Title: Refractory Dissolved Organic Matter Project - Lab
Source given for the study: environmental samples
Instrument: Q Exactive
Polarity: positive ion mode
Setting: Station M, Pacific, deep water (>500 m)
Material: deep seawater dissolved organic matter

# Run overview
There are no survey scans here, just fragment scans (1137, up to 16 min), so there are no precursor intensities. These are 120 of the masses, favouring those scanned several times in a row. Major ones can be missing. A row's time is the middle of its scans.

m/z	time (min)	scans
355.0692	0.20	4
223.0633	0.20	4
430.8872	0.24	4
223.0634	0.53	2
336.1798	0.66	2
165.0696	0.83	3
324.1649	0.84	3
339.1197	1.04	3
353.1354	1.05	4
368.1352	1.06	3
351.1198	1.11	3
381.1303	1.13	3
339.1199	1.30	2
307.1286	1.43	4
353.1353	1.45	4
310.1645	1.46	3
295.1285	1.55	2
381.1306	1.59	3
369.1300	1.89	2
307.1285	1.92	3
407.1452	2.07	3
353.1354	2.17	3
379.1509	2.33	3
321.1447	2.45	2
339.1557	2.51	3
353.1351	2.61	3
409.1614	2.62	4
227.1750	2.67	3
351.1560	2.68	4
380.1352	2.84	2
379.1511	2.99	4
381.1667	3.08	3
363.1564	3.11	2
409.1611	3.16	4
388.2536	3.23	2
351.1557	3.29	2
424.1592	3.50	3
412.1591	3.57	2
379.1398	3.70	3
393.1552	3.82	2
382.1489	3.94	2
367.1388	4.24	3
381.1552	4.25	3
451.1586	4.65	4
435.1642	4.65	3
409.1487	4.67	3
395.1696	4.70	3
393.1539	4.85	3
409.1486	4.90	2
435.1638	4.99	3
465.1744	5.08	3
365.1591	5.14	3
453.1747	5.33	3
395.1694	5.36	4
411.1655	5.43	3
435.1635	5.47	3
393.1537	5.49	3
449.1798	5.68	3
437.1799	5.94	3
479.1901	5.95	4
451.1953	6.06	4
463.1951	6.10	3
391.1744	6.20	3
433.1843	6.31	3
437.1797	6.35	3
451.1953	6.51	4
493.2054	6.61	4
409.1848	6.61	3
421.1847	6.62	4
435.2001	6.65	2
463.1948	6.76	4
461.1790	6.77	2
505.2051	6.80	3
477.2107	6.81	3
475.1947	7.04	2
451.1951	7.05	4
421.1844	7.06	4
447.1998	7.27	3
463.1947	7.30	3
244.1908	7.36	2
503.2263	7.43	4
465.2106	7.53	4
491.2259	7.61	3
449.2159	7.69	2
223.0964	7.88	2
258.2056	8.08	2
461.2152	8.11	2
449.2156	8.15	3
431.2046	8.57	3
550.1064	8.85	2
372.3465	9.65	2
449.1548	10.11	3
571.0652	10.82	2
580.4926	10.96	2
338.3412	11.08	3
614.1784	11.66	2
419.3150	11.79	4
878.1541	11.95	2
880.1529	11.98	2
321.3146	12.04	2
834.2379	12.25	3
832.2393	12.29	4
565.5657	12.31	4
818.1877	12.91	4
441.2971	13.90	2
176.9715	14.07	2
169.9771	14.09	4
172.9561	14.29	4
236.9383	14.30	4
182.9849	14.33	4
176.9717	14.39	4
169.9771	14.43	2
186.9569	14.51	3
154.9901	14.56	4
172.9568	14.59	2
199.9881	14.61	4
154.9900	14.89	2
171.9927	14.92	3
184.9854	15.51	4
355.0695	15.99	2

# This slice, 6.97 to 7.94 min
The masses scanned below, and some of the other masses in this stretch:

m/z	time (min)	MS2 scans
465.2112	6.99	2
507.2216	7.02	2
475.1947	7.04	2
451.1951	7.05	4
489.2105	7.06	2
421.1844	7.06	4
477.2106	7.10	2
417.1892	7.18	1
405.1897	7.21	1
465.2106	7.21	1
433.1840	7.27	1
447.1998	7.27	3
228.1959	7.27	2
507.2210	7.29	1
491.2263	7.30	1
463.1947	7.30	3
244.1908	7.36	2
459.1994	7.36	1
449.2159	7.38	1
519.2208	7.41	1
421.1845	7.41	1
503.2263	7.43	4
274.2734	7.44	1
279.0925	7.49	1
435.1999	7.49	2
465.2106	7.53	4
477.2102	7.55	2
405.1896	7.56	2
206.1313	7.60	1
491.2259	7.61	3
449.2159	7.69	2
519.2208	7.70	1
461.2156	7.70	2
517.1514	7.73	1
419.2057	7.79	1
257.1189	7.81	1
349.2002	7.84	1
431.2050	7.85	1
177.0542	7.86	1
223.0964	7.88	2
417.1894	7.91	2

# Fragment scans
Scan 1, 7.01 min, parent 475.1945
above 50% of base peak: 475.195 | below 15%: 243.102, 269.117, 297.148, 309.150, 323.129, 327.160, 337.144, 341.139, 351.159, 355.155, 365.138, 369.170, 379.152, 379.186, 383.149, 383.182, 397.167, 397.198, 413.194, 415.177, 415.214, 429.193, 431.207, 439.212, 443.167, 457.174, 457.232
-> Ion formula probably C25H31O9+. This scan alone may not settle the call.

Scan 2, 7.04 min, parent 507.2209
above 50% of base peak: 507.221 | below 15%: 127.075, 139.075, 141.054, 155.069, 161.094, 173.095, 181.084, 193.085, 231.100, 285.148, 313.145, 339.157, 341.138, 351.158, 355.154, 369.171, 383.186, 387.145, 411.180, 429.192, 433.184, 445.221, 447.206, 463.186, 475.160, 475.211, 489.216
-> Ion formula probably C26H35O10+.

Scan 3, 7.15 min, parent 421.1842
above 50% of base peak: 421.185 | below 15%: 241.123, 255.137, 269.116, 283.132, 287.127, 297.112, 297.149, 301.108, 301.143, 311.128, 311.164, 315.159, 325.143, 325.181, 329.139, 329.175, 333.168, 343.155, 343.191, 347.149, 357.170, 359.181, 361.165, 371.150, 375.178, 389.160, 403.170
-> The ion is C22H29O8+. This scan alone may not settle the call.

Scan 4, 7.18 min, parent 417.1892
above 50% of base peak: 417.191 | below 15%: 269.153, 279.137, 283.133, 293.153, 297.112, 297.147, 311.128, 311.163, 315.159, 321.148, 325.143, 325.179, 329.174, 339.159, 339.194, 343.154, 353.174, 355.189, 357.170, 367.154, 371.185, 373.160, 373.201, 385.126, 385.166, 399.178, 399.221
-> Ion formula probably C23H29O7+. Another ion of the same compound would help confirm this. (p = 0.78).
Assigned peaks: 269.153 C18H21O2+ (loss of C5H8O5); 279.137 C19H19O2+ (loss of C4H10O5); 283.133 C18H19O3+ (loss of C5H10O4); 293.153 C20H21O2+ (loss of C3H8O5); 297.112 C18H17O4+ (loss of C5H12O3); 297.147 C19H21O3+ (loss of C4H8O4); 311.128 C19H19O4+ (loss of C4H10O3); 311.163 C20H23O3+ (loss of C3H6O4); 315.159 C19H23O4+ (loss of C4H6O3); 321.148 C21H21O3+; 325.143 C20H21O4+ (loss of C3H8O3); 325.179 C21H25O3+ (loss of C2H4O4); 329.174 C20H25O4+ (loss of C3H4O3); 339.159 C21H23O4+ (loss of C2H6O3); 339.194 C22H27O3+ (loss of CH2O4); 353.174 C22H25O4+ (loss of CH2O2 + H2O); 355.189 C22H27O4+ (loss of CH2O3); 367.154 C22H23O5+; 371.185 C22H27O5+ (loss of CH2O2); 373.201 C22H29O5+ (loss of CO2); 399.178 C23H27O6+ (loss of H2O); 417.191 precursor

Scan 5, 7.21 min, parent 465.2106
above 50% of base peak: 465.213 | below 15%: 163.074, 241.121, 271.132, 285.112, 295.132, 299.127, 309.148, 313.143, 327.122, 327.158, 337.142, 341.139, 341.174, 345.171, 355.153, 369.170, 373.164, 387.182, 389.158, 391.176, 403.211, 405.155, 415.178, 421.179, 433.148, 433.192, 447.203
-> Ion C24H33O9+, likely [M+H]+ of C24H32O9; structure open. (p = 0.81).
Assigned peaks: 163.074 C10H11O2+; 241.121 C16H17O2+; 271.132 C17H19O3+ (loss of C7H14O6); 285.112 C17H17O4+ (loss of C7H16O5); 299.127 C18H19O4+ (loss of C6H14O5); 313.143 C19H21O4+ (loss of C5H12O5); 327.158 C20H23O4+ (loss of C4H10O5); 337.142 C21H21O4+; 341.174 C21H25O4+ (loss of C3H8O5); 355.153 C21H23O5+; 369.170 C22H25O5+; 373.164 C21H25O6+ (loss of C3H8O3); 389.158 C21H25O7+ (loss of C3H8O2); 403.211 C23H31O6+ (loss of CH2O3); 465.213 precursor

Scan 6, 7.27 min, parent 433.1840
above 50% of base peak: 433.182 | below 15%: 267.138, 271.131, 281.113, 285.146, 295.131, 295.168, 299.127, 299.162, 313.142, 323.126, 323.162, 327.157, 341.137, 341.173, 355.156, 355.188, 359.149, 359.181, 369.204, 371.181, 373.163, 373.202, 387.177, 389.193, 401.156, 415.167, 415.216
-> Ion formula probably C23H29O8+. This scan alone may not settle the call. (p = 0.74).
Assigned peaks: 271.131 C17H19O3+ (loss of C6H10O5); 295.131 C19H19O3+ (loss of C4H10O5); 295.168 C20H23O2+ (loss of C3H6O6); 299.127 C18H19O4+ (loss of C5H10O4); 299.162 C19H23O3+ (loss of C4H6O5); 313.142 C19H21O4+ (loss of C4H8O4); 323.126 C20H19O4+; 323.162 C21H23O3+ (loss of C2H6O5); 327.157 C20H23O4+ (loss of C3H6O4); 341.137 C20H21O5+ (loss of C3H8O3); 341.173 C21H25O4+ (loss of C2H4O4); 355.188 C22H27O4+ (loss of CH2O4); 373.163 C21H25O6+ (loss of C2H4O2); 389.193 C22H29O6+ (loss of CO2); 401.156 C22H25O7+ (loss of CH4O); 433.182 precursor

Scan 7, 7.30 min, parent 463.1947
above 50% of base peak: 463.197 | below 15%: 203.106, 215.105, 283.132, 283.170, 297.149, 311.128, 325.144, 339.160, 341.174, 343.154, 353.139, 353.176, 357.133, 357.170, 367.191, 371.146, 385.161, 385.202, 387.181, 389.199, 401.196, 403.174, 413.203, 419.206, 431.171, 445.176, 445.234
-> The ion is C24H31O9+. (p = 0.90).
Ranked candidates for C24H30O9 [M+H]+: 29% COC(=O)C1CC(OC(C)=O)C(=O)C2C1(C)CCC1C(=O)OC(C(O)c3ccco3)CC12C; 17% COC(=O)C1CC(OC(C)=O)C(=O)C2C1(C)CCC1C(=O)OC(c3ccoc3CO)CC12C; 54% none of these
Assigned peaks: 203.106 C13H15O2+; 215.105 C14H15O2+; 283.132 C18H19O3+ (loss of C6H12O6); 297.149 C19H21O3+ (loss of C5H10O6); 311.128 C19H19O4+ (loss of C5H12O5); 341.174 C21H25O4+ (loss of C3H6O5); 343.154 C20H23O5+ (loss of C4H8O4); 357.133 C20H21O6+ (loss of C4H10O3); 371.146 C21H23O6+ (loss of C3H8O3); 403.174 C22H27O7+ (loss of C2H4O2); 419.206 C23H31O7+ (loss of CO2); 463.197 precursor

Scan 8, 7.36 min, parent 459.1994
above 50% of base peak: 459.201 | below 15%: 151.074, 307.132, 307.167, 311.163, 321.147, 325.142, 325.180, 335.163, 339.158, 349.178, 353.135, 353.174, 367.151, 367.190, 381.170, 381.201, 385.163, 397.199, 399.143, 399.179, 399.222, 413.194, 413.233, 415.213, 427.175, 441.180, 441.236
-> Ion formula probably C25H31O8+. This scan alone may not settle the call. (p = 0.74).
Assigned peaks: 151.074 C9H11O2+; 307.132 C20H19O3+ (loss of C5H12O5); 307.167 C21H23O2+ (loss of C4H8O6); 311.163 C20H23O3+ (loss of C5H8O5); 321.147 C21H21O3+ (loss of C4H10O5); 325.142 C20H21O4+ (loss of C5H10O4); 335.163 C22H23O3+ (loss of C3H8O5); 339.158 C21H23O4+ (loss of C4H8O4); 349.178 C23H25O3+ (loss of C2H6O5); 353.174 C22H25O4+ (loss of C3H6O4); 367.151 C22H23O5+ (loss of C3H8O3); 367.190 C23H27O4+ (loss of C2H4O4); 381.170 C23H25O5+ (loss of C2H6O3); 385.163 C22H25O6+ (loss of C3H6O2); 397.199 C24H29O5+ (loss of CH2O3); 399.143 C22H23O7+ (loss of C3H8O); 399.179 C23H27O6+ (loss of C2H4O2); 413.194 C24H29O6+ (loss of CH2O2); 427.175 C24H27O7+ (loss of CH4O); 459.201 precursor

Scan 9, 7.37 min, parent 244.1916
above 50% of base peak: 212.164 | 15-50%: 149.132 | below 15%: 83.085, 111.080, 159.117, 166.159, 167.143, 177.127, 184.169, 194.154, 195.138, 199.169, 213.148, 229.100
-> Ion C13H26NO3+, likely [M+H]+ of C13H25NO3; structure open. (p = 0.87).
Assigned peaks: 149.132 C11H17+; 166.159 C11H20N+ (loss of C2H6O3); 167.143 C11H19O+ (loss of C2H7NO2); 184.169 C11H22NO+ (loss of C2H4O2); 212.164 C12H22NO2+ (loss of CH4O)

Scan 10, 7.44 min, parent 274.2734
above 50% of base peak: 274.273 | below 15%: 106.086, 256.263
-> The ion is C16H36NO2+. This scan alone may not settle the call. (p = 0.97).
Ranked candidates: 9% Palmitic acid, CCCCCCCCCCCCCCCC(=O)O as [M+NH4]+; 4% Lauryldiethanolamine, CCCCCCCCCCCCN(CCO)CCO as [M+H]+; 87% none of these
Assigned peaks: 106.086 C4H12NO2+ (loss of C12H24); 256.263 C16H34NO+ (loss of H2O); 274.273 precursor

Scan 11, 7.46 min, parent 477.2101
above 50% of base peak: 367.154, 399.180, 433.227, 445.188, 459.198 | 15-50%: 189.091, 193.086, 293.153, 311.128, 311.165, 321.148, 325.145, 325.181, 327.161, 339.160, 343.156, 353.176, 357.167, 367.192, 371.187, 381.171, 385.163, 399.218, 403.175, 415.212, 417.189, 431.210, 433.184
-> Neutral losses: H2O to 459.198, C2H4O2 to 417.189. No confident formula. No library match.

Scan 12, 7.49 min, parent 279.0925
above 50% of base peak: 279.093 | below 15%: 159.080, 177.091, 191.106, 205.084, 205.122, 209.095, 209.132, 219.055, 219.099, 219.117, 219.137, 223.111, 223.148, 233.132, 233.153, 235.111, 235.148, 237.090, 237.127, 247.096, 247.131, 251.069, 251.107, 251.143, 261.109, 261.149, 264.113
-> Ion formula probably C18H16OP+. This spectrum alone may not be enough to confirm it.

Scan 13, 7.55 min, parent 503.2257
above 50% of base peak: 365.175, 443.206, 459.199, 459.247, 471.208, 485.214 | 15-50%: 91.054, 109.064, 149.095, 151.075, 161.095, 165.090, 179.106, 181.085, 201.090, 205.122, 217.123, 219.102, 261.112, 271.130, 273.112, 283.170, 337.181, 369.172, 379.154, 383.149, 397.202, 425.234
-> Ion formula probably C27H35O9+. This scan alone may not settle the call. (p = 0.80).
Ranked candidates for C27H34O9 [M+H]+: 10% COC(=O)CC1C(C)(C)C2OC34CC2C(=O)C1(C)C3(O)CCC1(C)C(c2ccoc2)OC(=O)CC14O; 4% COC(=O)C(O)C1C(C)(C)C2OC34CC2C(=O)C1(C)C3CCC1(C)C(c2ccoc2)OC(=O)CC14O; 86% none of these
Assigned peaks: 91.054 C7H7+; 109.064 C7H9O+; 149.095 C10H13O+; 151.075 C9H11O2+; 161.095 C11H13O+; 165.090 C10H13O2+; 179.106 C11H15O2+; 181.085 C10H13O3+; 201.090 C13H13O2+; 205.122 C13H17O2+; 219.102 C13H15O3+; 261.112 C15H17O4+; 273.112 C16H17O4+; 365.175 C23H25O4+ (loss of C4H10O5); 443.206 C25H31O7+ (loss of C2H4O2); 459.199 C25H31O8+ (loss of C2H4O); 485.214 C27H33O8+ (loss of H2O)

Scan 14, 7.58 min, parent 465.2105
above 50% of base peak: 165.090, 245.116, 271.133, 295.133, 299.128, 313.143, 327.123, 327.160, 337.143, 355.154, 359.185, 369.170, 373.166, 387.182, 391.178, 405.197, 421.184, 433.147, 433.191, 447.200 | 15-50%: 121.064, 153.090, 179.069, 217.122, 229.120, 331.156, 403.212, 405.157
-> Ion formula probably C24H33O9+. (p = 0.60).
Assigned peaks: 121.064 C8H9O+; 153.090 C9H13O2+; 165.090 C10H13O2+; 179.069 C10H11O3+; 217.122 C14H17O2+; 229.120 C15H17O2+; 245.116 C15H17O3+; 271.133 C17H19O3+ (loss of C7H14O6); 299.128 C18H19O4+ (loss of C6H14O5); 313.143 C19H21O4+ (loss of C5H12O5); 337.143 C21H21O4+; 355.154 C21H23O5+; 403.212 C23H31O6+ (loss of CH2O3); 421.184 C22H29O8+ (loss of C2H4O); 447.200 C24H31O8+ (loss of H2O)

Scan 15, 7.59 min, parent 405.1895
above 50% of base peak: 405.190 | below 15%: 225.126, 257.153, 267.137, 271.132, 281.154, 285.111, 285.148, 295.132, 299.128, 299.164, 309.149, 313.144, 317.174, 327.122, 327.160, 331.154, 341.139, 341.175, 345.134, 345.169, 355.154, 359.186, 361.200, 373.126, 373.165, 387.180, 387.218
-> Ion C22H29O7+, likely [M+H]+ of C22H28O7; structure open. (p = 0.90).
Assigned peaks: 225.126 C16H17O+ (loss of C6H12O6); 257.153 C17H21O2+ (loss of C5H8O5); 267.137 C18H19O2+ (loss of C4H10O5); 271.132 C17H19O3+ (loss of C5H10O4); 285.111 C17H17O4+ (loss of C5H12O3); 285.148 C18H21O3+ (loss of C4H8O4); 295.132 C19H19O3+; 299.164 C19H23O3+ (loss of C3H6O4); 317.174 C19H25O4+ (loss of C3H4O3); 327.122 C19H19O5+; 341.175 C21H25O4+ (loss of CH2O2 + H2O); 345.169 C20H25O5+ (loss of C2H4O2); 361.200 C21H29O5+ (loss of CO2); 387.180 C22H27O6+ (loss of H2O); 405.190 precursor

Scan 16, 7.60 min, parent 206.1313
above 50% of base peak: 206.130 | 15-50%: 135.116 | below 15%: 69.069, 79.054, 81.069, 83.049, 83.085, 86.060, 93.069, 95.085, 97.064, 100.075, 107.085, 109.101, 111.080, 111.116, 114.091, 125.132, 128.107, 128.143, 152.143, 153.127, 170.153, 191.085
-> Neutral losses: HCl to 170.153. Low-mass fragments fit 170.153 C10H20NO+, 153.127 C10H17O+, 135.116 C10H15+, 128.143 C8H18N+, 128.107 C7H14NO+, 114.091 C6H12NO+, 111.116 C8H15+, 100.075 C5H10NO+, 86.060 C4H8NO+, 83.085 C6H11+, 69.069 C5H9+. No confident formula. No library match.

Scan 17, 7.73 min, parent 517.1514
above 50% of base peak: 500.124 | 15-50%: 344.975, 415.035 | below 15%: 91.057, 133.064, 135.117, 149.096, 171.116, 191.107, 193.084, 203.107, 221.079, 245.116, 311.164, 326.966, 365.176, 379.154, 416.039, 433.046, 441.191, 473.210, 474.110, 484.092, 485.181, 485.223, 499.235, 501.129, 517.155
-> Neutral losses: NH3 to 500.124. Formula candidates: C27H25N4O5S+, score 0.12. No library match.

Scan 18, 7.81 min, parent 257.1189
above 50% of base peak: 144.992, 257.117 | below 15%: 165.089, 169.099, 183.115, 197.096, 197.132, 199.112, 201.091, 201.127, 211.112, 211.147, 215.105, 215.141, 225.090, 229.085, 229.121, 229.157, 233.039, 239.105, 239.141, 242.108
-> Likely calcium adduct ion: CaC13H22ONa+. (p = 0.74)

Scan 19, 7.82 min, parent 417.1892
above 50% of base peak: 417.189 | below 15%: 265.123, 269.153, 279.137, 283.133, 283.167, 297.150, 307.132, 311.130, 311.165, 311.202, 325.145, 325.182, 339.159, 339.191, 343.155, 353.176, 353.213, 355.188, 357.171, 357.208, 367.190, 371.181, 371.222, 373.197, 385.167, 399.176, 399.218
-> Ion formula probably C23H29O7+. Possibly formed in the source.

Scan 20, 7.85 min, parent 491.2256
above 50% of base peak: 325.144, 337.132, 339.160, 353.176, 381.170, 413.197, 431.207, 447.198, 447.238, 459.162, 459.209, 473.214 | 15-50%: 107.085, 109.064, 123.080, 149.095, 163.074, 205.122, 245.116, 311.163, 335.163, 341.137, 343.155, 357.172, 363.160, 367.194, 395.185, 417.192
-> Ion formula probably C26H35O9+. (p = 0.59).
Assigned peaks: 107.085 C8H11+; 109.064 C7H9O+; 123.080 C8H11O+; 149.095 C10H13O+; 163.074 C10H11O2+; 205.122 C13H17O2+; 245.116 C15H17O3+; 311.163 C20H23O3+ (loss of C6H12O6); 341.137 C20H21O5+ (loss of C6H14O4); 381.170 C23H25O5+; 395.185 C24H27O5+; 447.198 C24H31O8+ (loss of C2H4O); 447.238 C25H35O7+ (loss of CO2); 473.214 C26H33O8+ (loss of H2O)

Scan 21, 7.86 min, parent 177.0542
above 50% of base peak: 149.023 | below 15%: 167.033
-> [M+H-H2O]+ of C10H10O4; best candidate, uncertain: Monoethyl phthalate, CCOC(=O)c1ccccc1C(=O)O. (p = 0.63).
Ranked candidates for C10H10O4 [M+H-H2O]+: 63% Monoethyl phthalate, CCOC(=O)c1ccccc1C(=O)O; 37% none of these
Assigned peaks: 149.023 C8H5O3+ (loss of C2H4)

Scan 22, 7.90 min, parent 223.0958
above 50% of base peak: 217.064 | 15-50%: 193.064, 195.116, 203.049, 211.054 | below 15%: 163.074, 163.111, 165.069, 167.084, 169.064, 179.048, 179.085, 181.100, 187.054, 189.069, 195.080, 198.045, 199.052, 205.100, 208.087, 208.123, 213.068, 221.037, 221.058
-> The ion is C12H15O4+. This scan alone may not settle the call.

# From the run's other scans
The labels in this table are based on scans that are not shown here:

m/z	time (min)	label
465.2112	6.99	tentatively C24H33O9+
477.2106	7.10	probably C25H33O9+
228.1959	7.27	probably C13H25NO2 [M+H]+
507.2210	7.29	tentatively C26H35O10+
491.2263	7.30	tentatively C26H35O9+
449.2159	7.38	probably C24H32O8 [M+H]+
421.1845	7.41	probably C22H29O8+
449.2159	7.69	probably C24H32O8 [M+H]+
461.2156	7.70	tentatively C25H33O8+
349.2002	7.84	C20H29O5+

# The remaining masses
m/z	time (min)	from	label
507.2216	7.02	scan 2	tentatively C26H35O10+
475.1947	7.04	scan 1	tentatively C25H31O9+
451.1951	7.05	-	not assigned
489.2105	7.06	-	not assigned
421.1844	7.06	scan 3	probably C22H29O8+
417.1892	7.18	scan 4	tentatively C23H29O7+
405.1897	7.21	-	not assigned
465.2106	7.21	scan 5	probably C24H32O9 [M+H]+
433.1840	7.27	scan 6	tentatively C23H29O8+
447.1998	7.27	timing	probably [M+H-H2O]+ of the molecule that gives 465.2106 (C24H32O9)
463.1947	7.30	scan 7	C24H31O9+
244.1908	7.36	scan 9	probably C13H25NO3 [M+H]+
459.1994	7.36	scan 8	tentatively C25H31O8+
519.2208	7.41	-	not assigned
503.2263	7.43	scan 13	tentatively C27H35O9+
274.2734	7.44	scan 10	probably C16H36NO2+
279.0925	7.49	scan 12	tentatively C18H16OP+
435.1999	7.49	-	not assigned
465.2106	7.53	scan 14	tentatively C24H33O9+
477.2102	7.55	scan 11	not assigned
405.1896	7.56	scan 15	probably C22H28O7 [M+H]+
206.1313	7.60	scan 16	not assigned
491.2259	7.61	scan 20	tentatively C26H35O9+
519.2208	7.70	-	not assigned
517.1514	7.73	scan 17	not assigned
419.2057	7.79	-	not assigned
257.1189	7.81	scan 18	probably a calcium adduct ion
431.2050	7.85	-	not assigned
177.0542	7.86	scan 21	tentatively Monoethyl phthalate, C10H10O4 [M+H-H2O]+, usually a lab contaminant
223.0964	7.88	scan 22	probably C12H15O4+
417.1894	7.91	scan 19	tentatively C23H29O7+

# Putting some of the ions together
- At 7.21 min, 2 masses probably come from one molecule, C24H32O9: 465.2106 [M+H]+ and 447.1998 [M+H-H2O]+.